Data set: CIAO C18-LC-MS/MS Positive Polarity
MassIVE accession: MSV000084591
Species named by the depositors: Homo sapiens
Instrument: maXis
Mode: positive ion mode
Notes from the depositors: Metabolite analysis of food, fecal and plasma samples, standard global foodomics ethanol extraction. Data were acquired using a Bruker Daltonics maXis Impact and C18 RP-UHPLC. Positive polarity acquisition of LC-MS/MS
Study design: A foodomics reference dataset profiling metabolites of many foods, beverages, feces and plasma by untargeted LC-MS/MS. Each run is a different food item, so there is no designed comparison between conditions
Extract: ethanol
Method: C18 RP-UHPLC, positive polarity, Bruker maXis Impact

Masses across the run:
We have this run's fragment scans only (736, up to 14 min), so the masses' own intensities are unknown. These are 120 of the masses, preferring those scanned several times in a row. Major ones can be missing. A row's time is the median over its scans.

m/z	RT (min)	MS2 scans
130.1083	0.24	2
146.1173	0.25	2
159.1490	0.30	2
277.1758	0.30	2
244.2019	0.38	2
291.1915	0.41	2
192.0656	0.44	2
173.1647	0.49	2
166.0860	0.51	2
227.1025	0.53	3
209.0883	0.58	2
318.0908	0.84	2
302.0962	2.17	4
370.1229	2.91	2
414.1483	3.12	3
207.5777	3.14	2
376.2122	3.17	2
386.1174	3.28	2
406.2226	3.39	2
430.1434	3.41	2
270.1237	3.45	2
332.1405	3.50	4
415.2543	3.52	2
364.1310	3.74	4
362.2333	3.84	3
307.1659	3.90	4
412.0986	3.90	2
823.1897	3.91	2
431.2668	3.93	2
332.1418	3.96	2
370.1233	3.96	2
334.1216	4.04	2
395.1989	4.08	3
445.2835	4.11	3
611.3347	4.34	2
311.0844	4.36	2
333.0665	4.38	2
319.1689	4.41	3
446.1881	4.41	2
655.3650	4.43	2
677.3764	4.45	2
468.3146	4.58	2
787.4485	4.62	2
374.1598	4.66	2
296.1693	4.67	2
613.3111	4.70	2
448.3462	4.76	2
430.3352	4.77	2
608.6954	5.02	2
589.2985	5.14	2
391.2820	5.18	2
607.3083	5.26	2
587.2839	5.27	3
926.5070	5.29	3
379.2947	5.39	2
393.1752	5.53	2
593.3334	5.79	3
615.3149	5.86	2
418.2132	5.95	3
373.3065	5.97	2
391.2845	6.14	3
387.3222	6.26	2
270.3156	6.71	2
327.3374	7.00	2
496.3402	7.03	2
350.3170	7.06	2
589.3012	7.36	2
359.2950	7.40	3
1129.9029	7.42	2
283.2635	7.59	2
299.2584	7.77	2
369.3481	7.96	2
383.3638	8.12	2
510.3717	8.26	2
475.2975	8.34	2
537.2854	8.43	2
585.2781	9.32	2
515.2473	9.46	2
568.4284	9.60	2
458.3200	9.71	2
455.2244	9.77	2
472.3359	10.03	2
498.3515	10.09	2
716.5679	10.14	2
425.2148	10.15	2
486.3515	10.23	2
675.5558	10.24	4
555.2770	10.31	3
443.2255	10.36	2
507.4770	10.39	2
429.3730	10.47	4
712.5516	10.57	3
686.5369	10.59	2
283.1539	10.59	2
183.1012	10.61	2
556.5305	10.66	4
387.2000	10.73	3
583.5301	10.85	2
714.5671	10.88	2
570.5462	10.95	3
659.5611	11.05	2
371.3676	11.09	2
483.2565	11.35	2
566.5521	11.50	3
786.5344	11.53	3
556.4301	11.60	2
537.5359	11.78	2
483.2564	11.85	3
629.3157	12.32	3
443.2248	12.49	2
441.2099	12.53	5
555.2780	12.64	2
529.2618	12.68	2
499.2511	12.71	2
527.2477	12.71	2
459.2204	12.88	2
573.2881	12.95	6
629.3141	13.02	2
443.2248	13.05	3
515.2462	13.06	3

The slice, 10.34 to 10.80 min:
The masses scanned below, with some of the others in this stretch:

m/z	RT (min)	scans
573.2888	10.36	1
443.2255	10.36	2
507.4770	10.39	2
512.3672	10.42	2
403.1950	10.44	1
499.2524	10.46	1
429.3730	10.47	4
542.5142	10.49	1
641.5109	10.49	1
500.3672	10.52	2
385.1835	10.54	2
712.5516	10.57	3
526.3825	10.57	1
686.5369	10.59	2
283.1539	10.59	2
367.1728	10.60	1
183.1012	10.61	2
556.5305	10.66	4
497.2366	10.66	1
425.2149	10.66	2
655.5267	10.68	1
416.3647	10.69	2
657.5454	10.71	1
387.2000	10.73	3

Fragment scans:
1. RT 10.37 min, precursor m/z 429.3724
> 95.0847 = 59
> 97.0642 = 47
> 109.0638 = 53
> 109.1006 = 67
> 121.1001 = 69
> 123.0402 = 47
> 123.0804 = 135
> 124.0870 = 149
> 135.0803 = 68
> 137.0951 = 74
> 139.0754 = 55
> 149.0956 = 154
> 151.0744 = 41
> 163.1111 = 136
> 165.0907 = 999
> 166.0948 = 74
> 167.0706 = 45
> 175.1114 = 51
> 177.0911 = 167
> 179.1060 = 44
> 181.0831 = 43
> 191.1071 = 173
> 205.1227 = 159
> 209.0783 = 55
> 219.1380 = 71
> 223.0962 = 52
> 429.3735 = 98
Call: C29H49O2+; most likely C29H48O2 as [M+H]+. No structure assigned. Estimated probability 0.82. Class: Prenol lipids.
Ranked candidates for C29H48O2 [M+H]+:
Cc1c(C)c2c(c(C)c1O)C=CC(C)(CCCC(C)CCCC(C)CCCC(C)C)O2: 0.44
none of these: 0.56
Peak assignments:
429.3735: precursor
219.1380: C14H19O2+
205.1227: C13H17O2+
191.1071: C12H15O2+
179.1060: C11H15O2+
177.0911: C11H13O2+
175.1114: C12H15O+
165.0907: C10H13O2+
163.1111: C11H15O+
151.0744: C9H11O2+
149.0956: C10H13O+
139.0754: C8H11O2+
137.0951: C9H13O+
135.0803: C9H11O+
121.1001: C9H13+
109.1006: C8H13+
109.0638: C7H9O+
97.0642: C6H9O+
95.0847: C7H11+

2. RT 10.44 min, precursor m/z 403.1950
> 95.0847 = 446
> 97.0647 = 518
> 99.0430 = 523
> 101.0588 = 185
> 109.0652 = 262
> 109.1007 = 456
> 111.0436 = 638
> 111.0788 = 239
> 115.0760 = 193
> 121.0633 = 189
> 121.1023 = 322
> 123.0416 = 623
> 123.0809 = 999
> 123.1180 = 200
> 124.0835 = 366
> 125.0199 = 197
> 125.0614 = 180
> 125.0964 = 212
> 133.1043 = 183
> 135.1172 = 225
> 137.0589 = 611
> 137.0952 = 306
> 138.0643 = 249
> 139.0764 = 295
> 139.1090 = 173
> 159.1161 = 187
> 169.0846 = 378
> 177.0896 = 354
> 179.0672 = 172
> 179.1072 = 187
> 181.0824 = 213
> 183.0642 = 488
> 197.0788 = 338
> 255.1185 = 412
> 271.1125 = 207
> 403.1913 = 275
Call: Low-mass fragments fit 159.1161 C12H15+, 135.1172 C10H15+, 125.0964 C8H13O+, 109.1007 C8H13+, 109.0652 C7H9O+, 97.0647 C6H9O+, 95.0847 C7H11+.

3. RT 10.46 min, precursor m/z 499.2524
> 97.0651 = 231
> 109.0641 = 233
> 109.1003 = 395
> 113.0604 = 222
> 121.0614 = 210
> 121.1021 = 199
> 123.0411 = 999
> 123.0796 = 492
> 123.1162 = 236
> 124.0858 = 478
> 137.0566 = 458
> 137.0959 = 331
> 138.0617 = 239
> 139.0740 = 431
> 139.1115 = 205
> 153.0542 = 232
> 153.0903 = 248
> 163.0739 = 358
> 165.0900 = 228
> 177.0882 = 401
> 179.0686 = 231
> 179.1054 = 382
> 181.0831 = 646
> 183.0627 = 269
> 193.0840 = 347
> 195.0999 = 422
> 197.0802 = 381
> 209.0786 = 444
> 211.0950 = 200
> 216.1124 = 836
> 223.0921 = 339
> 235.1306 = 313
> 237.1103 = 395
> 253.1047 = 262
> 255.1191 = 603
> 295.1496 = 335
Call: Tentative composition C23H40NaO10+. Estimated probability 0.56.
Peak assignments:
295.1496: C14H24NaO5+
255.1191: C11H20NaO5+
253.1047: C11H18NaO5+
237.1103: C11H18NaO4+
235.1306: C12H20NaO3+
216.1124: C12H17NaO2+•
211.0950: C11H15O4+
197.0802: C10H13O4+
193.0840: C9H14NaO3+
183.0627: C7H12NaO4+
181.0831: C8H14NaO3+
179.1054: C11H15O2+
177.0882: C9H14NaO2+
165.0900: C10H13O2+
153.0903: C9H13O2+
153.0542: C8H9O3+
139.1115: C9H15O+
137.0959: C9H13O+
137.0566: C6H10NaO2+
123.1162: C9H15+
121.0614: C6H10NaO+
113.0604: C6H9O2+
109.1003: C8H13+
109.0641: C7H9O+
97.0651: C6H9O+

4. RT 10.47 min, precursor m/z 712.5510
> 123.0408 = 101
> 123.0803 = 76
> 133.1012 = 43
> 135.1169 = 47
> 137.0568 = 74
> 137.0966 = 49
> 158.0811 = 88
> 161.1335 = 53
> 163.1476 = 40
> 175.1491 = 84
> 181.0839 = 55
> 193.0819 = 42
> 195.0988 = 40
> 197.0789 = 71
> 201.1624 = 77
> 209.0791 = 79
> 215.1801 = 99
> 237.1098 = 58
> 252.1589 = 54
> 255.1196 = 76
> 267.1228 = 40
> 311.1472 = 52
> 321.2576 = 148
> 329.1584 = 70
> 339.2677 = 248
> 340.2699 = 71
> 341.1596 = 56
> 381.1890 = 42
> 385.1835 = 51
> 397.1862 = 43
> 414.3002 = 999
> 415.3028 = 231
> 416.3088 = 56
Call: Tentative composition C44H74NO6+. Estimated probability 0.86. Class: Steroids and steroid derivatives.
Ranked candidates for C44H73NO6 [M+H]+:
CCCCCC=CCC=CCCCCCCCC(=O)OC1CCC2(C)C(CCC3C2CC(O)C2(C)C(C(C)CCC(=O)NCC(=O)O)CCC32)C1: 0.34
none of these: 0.66
Peak assignments:
414.3002: C26H40NO3+
339.2677: C24H35O+
321.2576: C24H33+
311.1472: C16H23O6+
267.1228: C14H19O5+
252.1589: C14H22NO3+
201.1624: C15H21+
163.1476: C12H19+
158.0811: C7H12NO3+
137.0966: C9H13O+
135.1169: C10H15+
133.1012: C10H13+

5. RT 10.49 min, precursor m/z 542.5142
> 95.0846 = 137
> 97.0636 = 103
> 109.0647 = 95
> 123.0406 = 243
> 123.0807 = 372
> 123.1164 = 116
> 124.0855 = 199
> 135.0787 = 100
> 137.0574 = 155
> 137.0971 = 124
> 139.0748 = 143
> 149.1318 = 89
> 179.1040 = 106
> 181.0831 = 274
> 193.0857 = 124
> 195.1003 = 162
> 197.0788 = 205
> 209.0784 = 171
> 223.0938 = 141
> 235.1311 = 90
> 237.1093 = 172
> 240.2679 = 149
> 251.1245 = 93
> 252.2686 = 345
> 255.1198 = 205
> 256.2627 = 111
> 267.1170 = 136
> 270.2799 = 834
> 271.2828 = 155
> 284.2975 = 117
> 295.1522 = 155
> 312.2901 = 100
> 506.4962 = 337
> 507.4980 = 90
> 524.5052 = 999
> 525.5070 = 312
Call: Composition C33H68NO4+; not identified further.

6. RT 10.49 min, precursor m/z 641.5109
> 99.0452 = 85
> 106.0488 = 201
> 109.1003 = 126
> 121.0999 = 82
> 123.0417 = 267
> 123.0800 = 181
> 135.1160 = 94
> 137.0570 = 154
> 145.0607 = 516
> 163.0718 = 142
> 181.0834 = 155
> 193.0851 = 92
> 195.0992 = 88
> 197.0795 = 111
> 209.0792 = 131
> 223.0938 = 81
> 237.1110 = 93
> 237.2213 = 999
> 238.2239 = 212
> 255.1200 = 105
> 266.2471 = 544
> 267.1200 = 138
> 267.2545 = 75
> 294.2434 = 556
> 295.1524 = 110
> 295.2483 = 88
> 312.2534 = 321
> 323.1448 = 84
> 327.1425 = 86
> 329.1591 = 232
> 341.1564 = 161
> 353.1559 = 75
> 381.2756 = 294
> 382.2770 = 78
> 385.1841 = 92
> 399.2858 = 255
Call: C36H69N2O7+; most likely C36H68N2O7 as [M+H]+. No structure assigned. Estimated probability 0.98. Class: Carboxylic acids and derivatives.
Ranked candidates for C36H68N2O7 [M+H]+:
NAGlySer 15:0/16:0, CCCCCCCCCCCCCCC(=O)OC(CCCCCCCC)CCCCCCC(=O)NCC(=O)NC(CO)C(=O)O: 0.23
CC(C)CCCCCCCCCCCC(=O)OC(CCCCCCCCCCC(C)C)CC(=O)NCC(=O)NC(CO)C(=O)O: 0.18
Topostin D (D640), CCCCCCCCCCCCCC(CC(=O)NCC(=O)NC(CO)C(=O)O)OC(=O)CCCCCCCCCCCC(C)C: 0.11
none of these: 0.48
Peak assignments:
399.2858: C21H39N2O5+
381.2756: C21H37N2O4+
329.1591: C16H25O7+
327.1425: C16H23O7+
312.2534: C18H34NO3+
295.1524: C16H23O5+
294.2434: C18H32NO2+
266.2471: C17H32NO+
237.2213: C16H29O+
237.1110: C13H17O4+
197.0795: C10H13O4+
193.0851: C11H13O3+
163.0718: C5H11N2O4+
145.0607: C5H9N2O3+
135.1160: C10H15+
109.1003: C8H13+
106.0488: C3H8NO3+

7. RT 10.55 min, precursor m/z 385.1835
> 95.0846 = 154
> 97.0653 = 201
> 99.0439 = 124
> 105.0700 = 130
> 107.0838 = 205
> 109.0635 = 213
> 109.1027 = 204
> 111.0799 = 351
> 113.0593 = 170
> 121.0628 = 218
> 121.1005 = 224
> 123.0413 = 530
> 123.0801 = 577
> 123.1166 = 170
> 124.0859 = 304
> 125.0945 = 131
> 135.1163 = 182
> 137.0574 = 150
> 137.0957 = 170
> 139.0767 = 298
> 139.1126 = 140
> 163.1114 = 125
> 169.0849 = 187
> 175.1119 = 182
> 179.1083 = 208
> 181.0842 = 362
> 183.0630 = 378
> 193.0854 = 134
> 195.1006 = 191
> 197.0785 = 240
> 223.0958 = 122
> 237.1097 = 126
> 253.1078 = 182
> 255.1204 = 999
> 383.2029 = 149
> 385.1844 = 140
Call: Tentative composition C17H30NaO8+. Another ion of the same compound would help confirm this. Estimated probability 0.78.
Peak assignments:
385.1844: precursor
255.1204: C11H20NaO5+
237.1097: C11H18NaO4+
197.0785: C8H14NaO4+
195.1006: C11H15O3+
193.0854: C11H13O3+
183.0630: C7H12NaO4+
175.1119: C12H15O+
169.0849: C9H13O3+
163.1114: C11H15O+
137.0957: C9H13O+
137.0574: C6H10NaO2+
135.1163: C10H15+
123.1166: C9H15+
121.1005: C9H13+
121.0628: C6H10NaO+
113.0593: C6H9O2+
111.0799: C7H11O+
105.0700: C8H9+
99.0439: C5H7O2+
97.0653: C6H9O+
95.0846: C7H11+

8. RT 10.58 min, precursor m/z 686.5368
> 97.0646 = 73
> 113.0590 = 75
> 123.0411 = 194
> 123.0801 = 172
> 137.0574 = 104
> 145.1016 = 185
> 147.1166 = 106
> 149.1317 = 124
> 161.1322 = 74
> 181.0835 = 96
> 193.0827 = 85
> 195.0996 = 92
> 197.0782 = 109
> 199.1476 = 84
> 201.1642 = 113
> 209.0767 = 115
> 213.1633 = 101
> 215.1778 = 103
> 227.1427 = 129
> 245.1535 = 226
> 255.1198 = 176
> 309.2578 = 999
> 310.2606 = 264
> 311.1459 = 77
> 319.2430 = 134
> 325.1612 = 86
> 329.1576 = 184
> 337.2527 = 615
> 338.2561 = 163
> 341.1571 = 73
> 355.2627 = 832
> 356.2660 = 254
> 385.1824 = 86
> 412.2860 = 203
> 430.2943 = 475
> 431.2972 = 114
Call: C42H72NO6+; most likely C42H71NO6 as [M+H]+. No structure assigned. Estimated probability 0.93. Class: Steroids and steroid derivatives.
Ranked candidates for C42H71NO6 [M+H]+:
CCCCCCCCCCCCCCCC(=O)OC1CCC2(C)C(CCC3C2CC(=O)C2(C)C(C(C)CCC(=O)NCC(=O)O)CCC32)C1 (in silico): 0.22
none of these: 0.78
Peak assignments:
430.2943: C26H40NO4+
355.2627: C24H35O2+
337.2527: C24H33O+
309.2578: C23H33+
245.1535: C16H21O2+
227.1427: C16H19O+
213.1633: C16H21+
201.1642: C15H21+
199.1476: C15H19+
161.1322: C12H17+
149.1317: C11H17+
147.1166: C11H15+
145.1016: C11H13+
113.0590: C6H9O2+
97.0646: C6H9O+

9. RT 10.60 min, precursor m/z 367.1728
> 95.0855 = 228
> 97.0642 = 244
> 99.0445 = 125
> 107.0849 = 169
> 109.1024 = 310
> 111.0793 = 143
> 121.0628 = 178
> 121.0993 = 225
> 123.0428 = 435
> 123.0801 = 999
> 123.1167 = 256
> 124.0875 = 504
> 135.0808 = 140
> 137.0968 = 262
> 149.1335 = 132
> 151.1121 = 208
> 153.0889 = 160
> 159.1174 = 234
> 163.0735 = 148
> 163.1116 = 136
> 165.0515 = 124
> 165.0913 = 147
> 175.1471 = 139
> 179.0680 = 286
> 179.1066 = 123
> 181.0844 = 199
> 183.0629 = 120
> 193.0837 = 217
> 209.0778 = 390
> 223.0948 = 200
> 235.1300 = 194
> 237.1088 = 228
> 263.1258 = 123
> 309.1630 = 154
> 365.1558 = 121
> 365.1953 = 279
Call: Tentative composition C17H28NaO7+. Estimated probability 0.52.
Peak assignments:
263.1258: C13H20NaO4+
237.1088: C11H18NaO4+
235.1300: C12H20NaO3+
193.0837: C9H14NaO3+
183.0629: C7H12NaO4+
179.1066: C11H15O2+
179.0680: C8H12NaO3+
175.1471: C13H19+
165.0913: C10H13O2+
165.0515: C7H10NaO3+
163.1116: C11H15O+
163.0735: C8H12NaO2+
159.1174: C12H15+
153.0889: C7H14NaO2+
151.1121: C10H15O+
135.0808: C9H11O+
123.1167: C9H15+
121.0628: C6H10NaO+
111.0793: C7H11O+
107.0849: C8H11+
99.0445: C5H7O2+
97.0642: C6H9O+
95.0855: C7H11+

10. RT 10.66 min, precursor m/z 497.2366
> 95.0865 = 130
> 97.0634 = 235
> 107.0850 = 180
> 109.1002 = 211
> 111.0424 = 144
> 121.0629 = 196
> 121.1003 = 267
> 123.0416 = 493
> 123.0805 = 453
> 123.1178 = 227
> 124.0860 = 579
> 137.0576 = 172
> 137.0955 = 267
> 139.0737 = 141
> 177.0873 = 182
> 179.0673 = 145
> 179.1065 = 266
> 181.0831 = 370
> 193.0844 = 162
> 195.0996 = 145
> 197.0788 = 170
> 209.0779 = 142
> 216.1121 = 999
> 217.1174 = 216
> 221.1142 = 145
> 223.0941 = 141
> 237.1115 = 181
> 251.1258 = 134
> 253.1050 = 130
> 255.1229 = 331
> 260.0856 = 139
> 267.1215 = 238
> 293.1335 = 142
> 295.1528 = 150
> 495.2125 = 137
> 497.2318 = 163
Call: Low-mass fragments fit 124.0860 C6H10N3+, 121.1003 C9H13+, 109.1002 C8H13+, 107.0850 C8H11+.

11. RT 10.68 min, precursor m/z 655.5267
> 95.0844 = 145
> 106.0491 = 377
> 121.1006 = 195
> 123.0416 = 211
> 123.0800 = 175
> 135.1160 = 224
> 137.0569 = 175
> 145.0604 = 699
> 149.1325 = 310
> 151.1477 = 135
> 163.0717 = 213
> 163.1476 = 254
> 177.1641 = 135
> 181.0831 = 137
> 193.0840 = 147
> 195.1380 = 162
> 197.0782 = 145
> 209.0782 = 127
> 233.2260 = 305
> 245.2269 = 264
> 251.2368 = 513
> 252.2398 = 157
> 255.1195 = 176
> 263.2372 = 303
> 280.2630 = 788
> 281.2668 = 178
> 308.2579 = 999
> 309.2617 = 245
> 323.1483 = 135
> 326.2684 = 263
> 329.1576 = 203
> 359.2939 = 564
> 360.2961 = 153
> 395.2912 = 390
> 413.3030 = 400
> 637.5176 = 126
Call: C37H71N2O7+; most likely C37H70N2O7 as [M+H]+. No structure assigned. Estimated probability 0.94. Class: Carboxylic acids and derivatives.
Ranked candidates for C37H70N2O7 [M+H]+:
CC(C)CCCCCCCCCCCC(=O)OC(CCCCCCCCCCCC(C)C)CC(=O)NCC(=O)NC(CO)C(=O)O: 0.49
NAGlySer 15:0/17:0, CCCCCCCCCCCCCCC(=O)OC(CCCCCCCC)CCCCCCCC(=O)NCC(=O)NC(CO)C(=O)O: 0.05
none of these: 0.46
Peak assignments:
395.2912: C22H39N2O4+
359.2939: C24H39O2+
329.1576: C16H25O7+
326.2684: C19H36NO3+
323.1483: C17H23O6+
308.2579: C19H34NO2+
280.2630: C18H34NO+
263.2372: C18H31O+
251.2368: C17H31O+
245.2269: C18H29+
233.2260: C17H29+
195.1380: C12H19O2+
177.1641: C13H21+
163.1476: C12H19+
163.0717: C5H11N2O4+
151.1477: C11H19+
149.1325: C11H17+
145.0604: C5H9N2O3+
135.1160: C10H15+
121.1006: C9H13+
106.0491: C3H8NO3+
95.0844: C7H11+

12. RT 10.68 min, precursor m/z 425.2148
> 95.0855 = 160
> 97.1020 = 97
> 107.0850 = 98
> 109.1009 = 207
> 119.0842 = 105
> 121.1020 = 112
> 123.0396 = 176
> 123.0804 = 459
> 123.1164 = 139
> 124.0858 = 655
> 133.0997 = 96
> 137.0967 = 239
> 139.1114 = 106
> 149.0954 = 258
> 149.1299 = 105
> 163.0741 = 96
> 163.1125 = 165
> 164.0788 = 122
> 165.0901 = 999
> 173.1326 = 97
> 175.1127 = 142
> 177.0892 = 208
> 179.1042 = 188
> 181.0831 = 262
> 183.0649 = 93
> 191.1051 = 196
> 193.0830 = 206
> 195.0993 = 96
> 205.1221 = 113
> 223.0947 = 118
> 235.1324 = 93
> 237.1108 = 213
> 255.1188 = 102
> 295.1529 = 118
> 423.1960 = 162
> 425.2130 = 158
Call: C20H34NaO8+; most likely C20H34O8 as [M+Na]+. No structure assigned. A better scan would help confirm this. Estimated probability 0.86.
Peak assignments:
425.2130: precursor
295.1529: C16H23O5+
255.1188: C11H20NaO5+
237.1108: C13H17O4+
235.1324: C14H19O3+
223.0947: C10H16NaO4+
205.1221: C13H17O2+
195.0993: C9H16NaO3+
193.0830: C9H14NaO3+
183.0649: C9H11O4+
181.0831: C8H14NaO3+
179.1042: C9H16NaO2+
173.1326: C13H17+
165.0901: C10H13O2+
163.0741: C10H11O2+
149.0954: C10H13O+
139.1114: C9H15O+
137.0967: C9H13O+
123.1164: C9H15+
109.1009: C8H13+
107.0850: C8H11+
95.0855: C7H11+

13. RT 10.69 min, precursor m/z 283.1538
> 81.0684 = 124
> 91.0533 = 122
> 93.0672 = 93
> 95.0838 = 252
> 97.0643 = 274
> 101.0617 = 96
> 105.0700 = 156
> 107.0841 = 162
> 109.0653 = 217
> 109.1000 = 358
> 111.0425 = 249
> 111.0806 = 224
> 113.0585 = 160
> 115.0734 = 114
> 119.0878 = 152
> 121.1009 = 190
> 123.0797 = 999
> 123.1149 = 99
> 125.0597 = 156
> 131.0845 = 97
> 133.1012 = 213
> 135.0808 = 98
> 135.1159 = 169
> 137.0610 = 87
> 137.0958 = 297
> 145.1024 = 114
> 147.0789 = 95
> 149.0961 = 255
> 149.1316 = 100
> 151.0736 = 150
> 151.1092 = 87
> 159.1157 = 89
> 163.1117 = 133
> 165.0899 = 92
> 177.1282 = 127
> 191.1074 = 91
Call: [M+H]+ of C15H22O5, probably artemisinin, CC1CCC2C(C)C(=O)OC3OC4(C)CCC1C32OO4. Estimated probability 0.72.
Ranked candidates for C15H22O5 [M+H]+:
artemisinin, CC1CCC2C(C)C(=O)OC3OC4(C)CCC1C32OO4: 0.72
CC1CCC2CC(=O)OC3(C)OC4(C)CCC1C23OO4: 0.05
CC1CCC23OOC(C)(O2)C2OC3(C1)C(C)C(=O)C2C: 0.04
CC1COC2OC3(C)CCC4C(C)C(=O)CC1C24OO3: 0.03
none of these: 0.16
Peak assignments:
165.0899: C10H13O2+
163.1117: C11H15O+
159.1157: C12H15+
149.1316: C11H17+
149.0961: C10H13O+
137.0958: C9H13O+
135.1159: C10H15+
135.0808: C9H11O+
133.1012: C10H13+
131.0845: C10H11+
125.0597: C7H9O2+
121.1009: C9H13+
113.0585: C6H9O2+
111.0806: C7H11O+
109.1000: C8H13+
109.0653: C7H9O+
105.0700: C8H9+
97.0643: C6H9O+
91.0533: C7H7+

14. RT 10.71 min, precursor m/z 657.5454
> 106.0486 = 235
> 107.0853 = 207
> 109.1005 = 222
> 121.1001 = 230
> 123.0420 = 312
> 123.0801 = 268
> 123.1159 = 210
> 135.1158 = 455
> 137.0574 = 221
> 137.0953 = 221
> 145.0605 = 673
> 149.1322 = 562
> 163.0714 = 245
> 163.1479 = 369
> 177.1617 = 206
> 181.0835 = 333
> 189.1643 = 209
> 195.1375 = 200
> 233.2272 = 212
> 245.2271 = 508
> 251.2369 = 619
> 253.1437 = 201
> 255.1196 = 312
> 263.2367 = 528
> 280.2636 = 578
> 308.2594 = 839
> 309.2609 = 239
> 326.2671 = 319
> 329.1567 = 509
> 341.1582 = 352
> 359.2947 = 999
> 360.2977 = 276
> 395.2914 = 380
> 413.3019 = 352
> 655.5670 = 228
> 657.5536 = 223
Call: Composition C42H73O5+; not identified further. A better scan would help confirm this.

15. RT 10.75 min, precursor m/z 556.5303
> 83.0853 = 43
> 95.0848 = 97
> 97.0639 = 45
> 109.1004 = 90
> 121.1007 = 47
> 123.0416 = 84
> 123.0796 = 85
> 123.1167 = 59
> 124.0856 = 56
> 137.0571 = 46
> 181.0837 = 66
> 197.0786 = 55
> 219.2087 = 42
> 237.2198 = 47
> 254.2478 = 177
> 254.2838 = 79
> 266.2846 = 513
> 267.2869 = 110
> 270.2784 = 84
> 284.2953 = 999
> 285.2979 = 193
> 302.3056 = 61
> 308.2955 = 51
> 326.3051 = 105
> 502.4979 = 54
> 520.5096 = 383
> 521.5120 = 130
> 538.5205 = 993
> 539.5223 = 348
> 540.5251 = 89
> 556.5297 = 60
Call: Likely the lipid Cer 34:0;O3 (C34H69NO4, [M+H]+). Estimated probability 0.85.
Peak assignments:
556.5297: precursor
538.5205: C34H68NO3+ (loss of H2O)
520.5096: C34H66NO2+ (loss of 2 H2O)
502.4979: C34H64NO+ (loss of 3 H2O)
326.3051: C20H40NO2+
302.3056: C18H40NO2+
284.2953: C18H38NO+
270.2784: C17H36NO+
266.2846: C18H36N+
254.2838: C17H36N+
254.2478: C16H32NO+
237.2198: C16H29O+
123.1167: C9H15+
121.1007: C9H13+
109.1004: C8H13+
97.0639: C6H9O+
95.0848: C7H11+
83.0853: C6H11+

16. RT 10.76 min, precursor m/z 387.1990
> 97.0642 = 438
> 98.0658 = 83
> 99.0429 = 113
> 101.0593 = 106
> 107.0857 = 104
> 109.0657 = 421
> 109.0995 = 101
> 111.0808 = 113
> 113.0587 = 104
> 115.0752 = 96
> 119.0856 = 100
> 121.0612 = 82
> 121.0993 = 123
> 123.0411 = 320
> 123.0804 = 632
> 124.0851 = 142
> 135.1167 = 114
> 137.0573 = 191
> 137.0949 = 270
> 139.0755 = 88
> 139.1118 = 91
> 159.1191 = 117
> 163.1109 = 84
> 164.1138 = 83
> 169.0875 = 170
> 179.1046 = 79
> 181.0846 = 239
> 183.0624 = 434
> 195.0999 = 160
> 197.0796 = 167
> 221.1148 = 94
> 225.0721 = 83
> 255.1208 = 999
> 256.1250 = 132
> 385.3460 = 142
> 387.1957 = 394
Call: C17H32NaO8+; most likely C17H32O8 as [M+Na]+. No structure assigned. A better scan would help confirm this. Estimated probability 0.73.
Peak assignments:
387.1957: precursor
255.1208: C11H20NaO5+
225.0721: C9H14NaO5+
221.1148: C11H18NaO3+
197.0796: C10H13O4+
183.0624: C7H12NaO4+
181.0846: C10H13O3+
179.1046: C9H16NaO2+
163.1109: C11H15O+
139.1118: C9H15O+
139.0755: C8H11O2+
137.0949: C9H13O+
137.0573: C6H10NaO2+
135.1167: C10H15+
121.0612: C6H10NaO+
119.0856: C9H11+
115.0752: C6H11O2+
113.0587: C6H9O2+
111.0808: C7H11O+
107.0857: C8H11+
101.0593: C5H9O2+
99.0429: C5H7O2+
97.0642: C6H9O+

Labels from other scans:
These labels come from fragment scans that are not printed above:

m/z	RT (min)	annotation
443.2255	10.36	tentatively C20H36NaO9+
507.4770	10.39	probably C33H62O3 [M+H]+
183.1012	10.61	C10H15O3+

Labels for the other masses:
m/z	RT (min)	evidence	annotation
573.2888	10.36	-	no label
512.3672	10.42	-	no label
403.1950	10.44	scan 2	no label
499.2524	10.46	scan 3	tentatively C23H40NaO10+
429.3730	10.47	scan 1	probably C29H48O2 [M+H]+
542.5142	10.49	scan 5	probably C33H68NO4+
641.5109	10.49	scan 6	probably C36H68N2O7 [M+H]+
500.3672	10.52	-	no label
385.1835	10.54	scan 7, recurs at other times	tentatively C17H30NaO8+ (perhaps background, or a peak's tail)
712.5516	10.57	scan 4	tentatively C44H74NO6+
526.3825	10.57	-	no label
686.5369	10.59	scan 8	probably C42H71NO6 [M+H]+
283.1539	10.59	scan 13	likely artemisinin, C15H22O5 [M+H]+
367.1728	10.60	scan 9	tentatively C17H28NaO7+
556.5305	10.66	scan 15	likely Cer 34:0;O3, C34H69NO4 [M+H]+
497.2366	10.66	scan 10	no label
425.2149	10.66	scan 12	probably C20H34O8 [M+Na]+
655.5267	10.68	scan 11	probably C37H70N2O7 [M+H]+
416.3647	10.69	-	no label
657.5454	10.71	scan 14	probably C42H73O5+
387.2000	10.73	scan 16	probably C17H32O8 [M+Na]+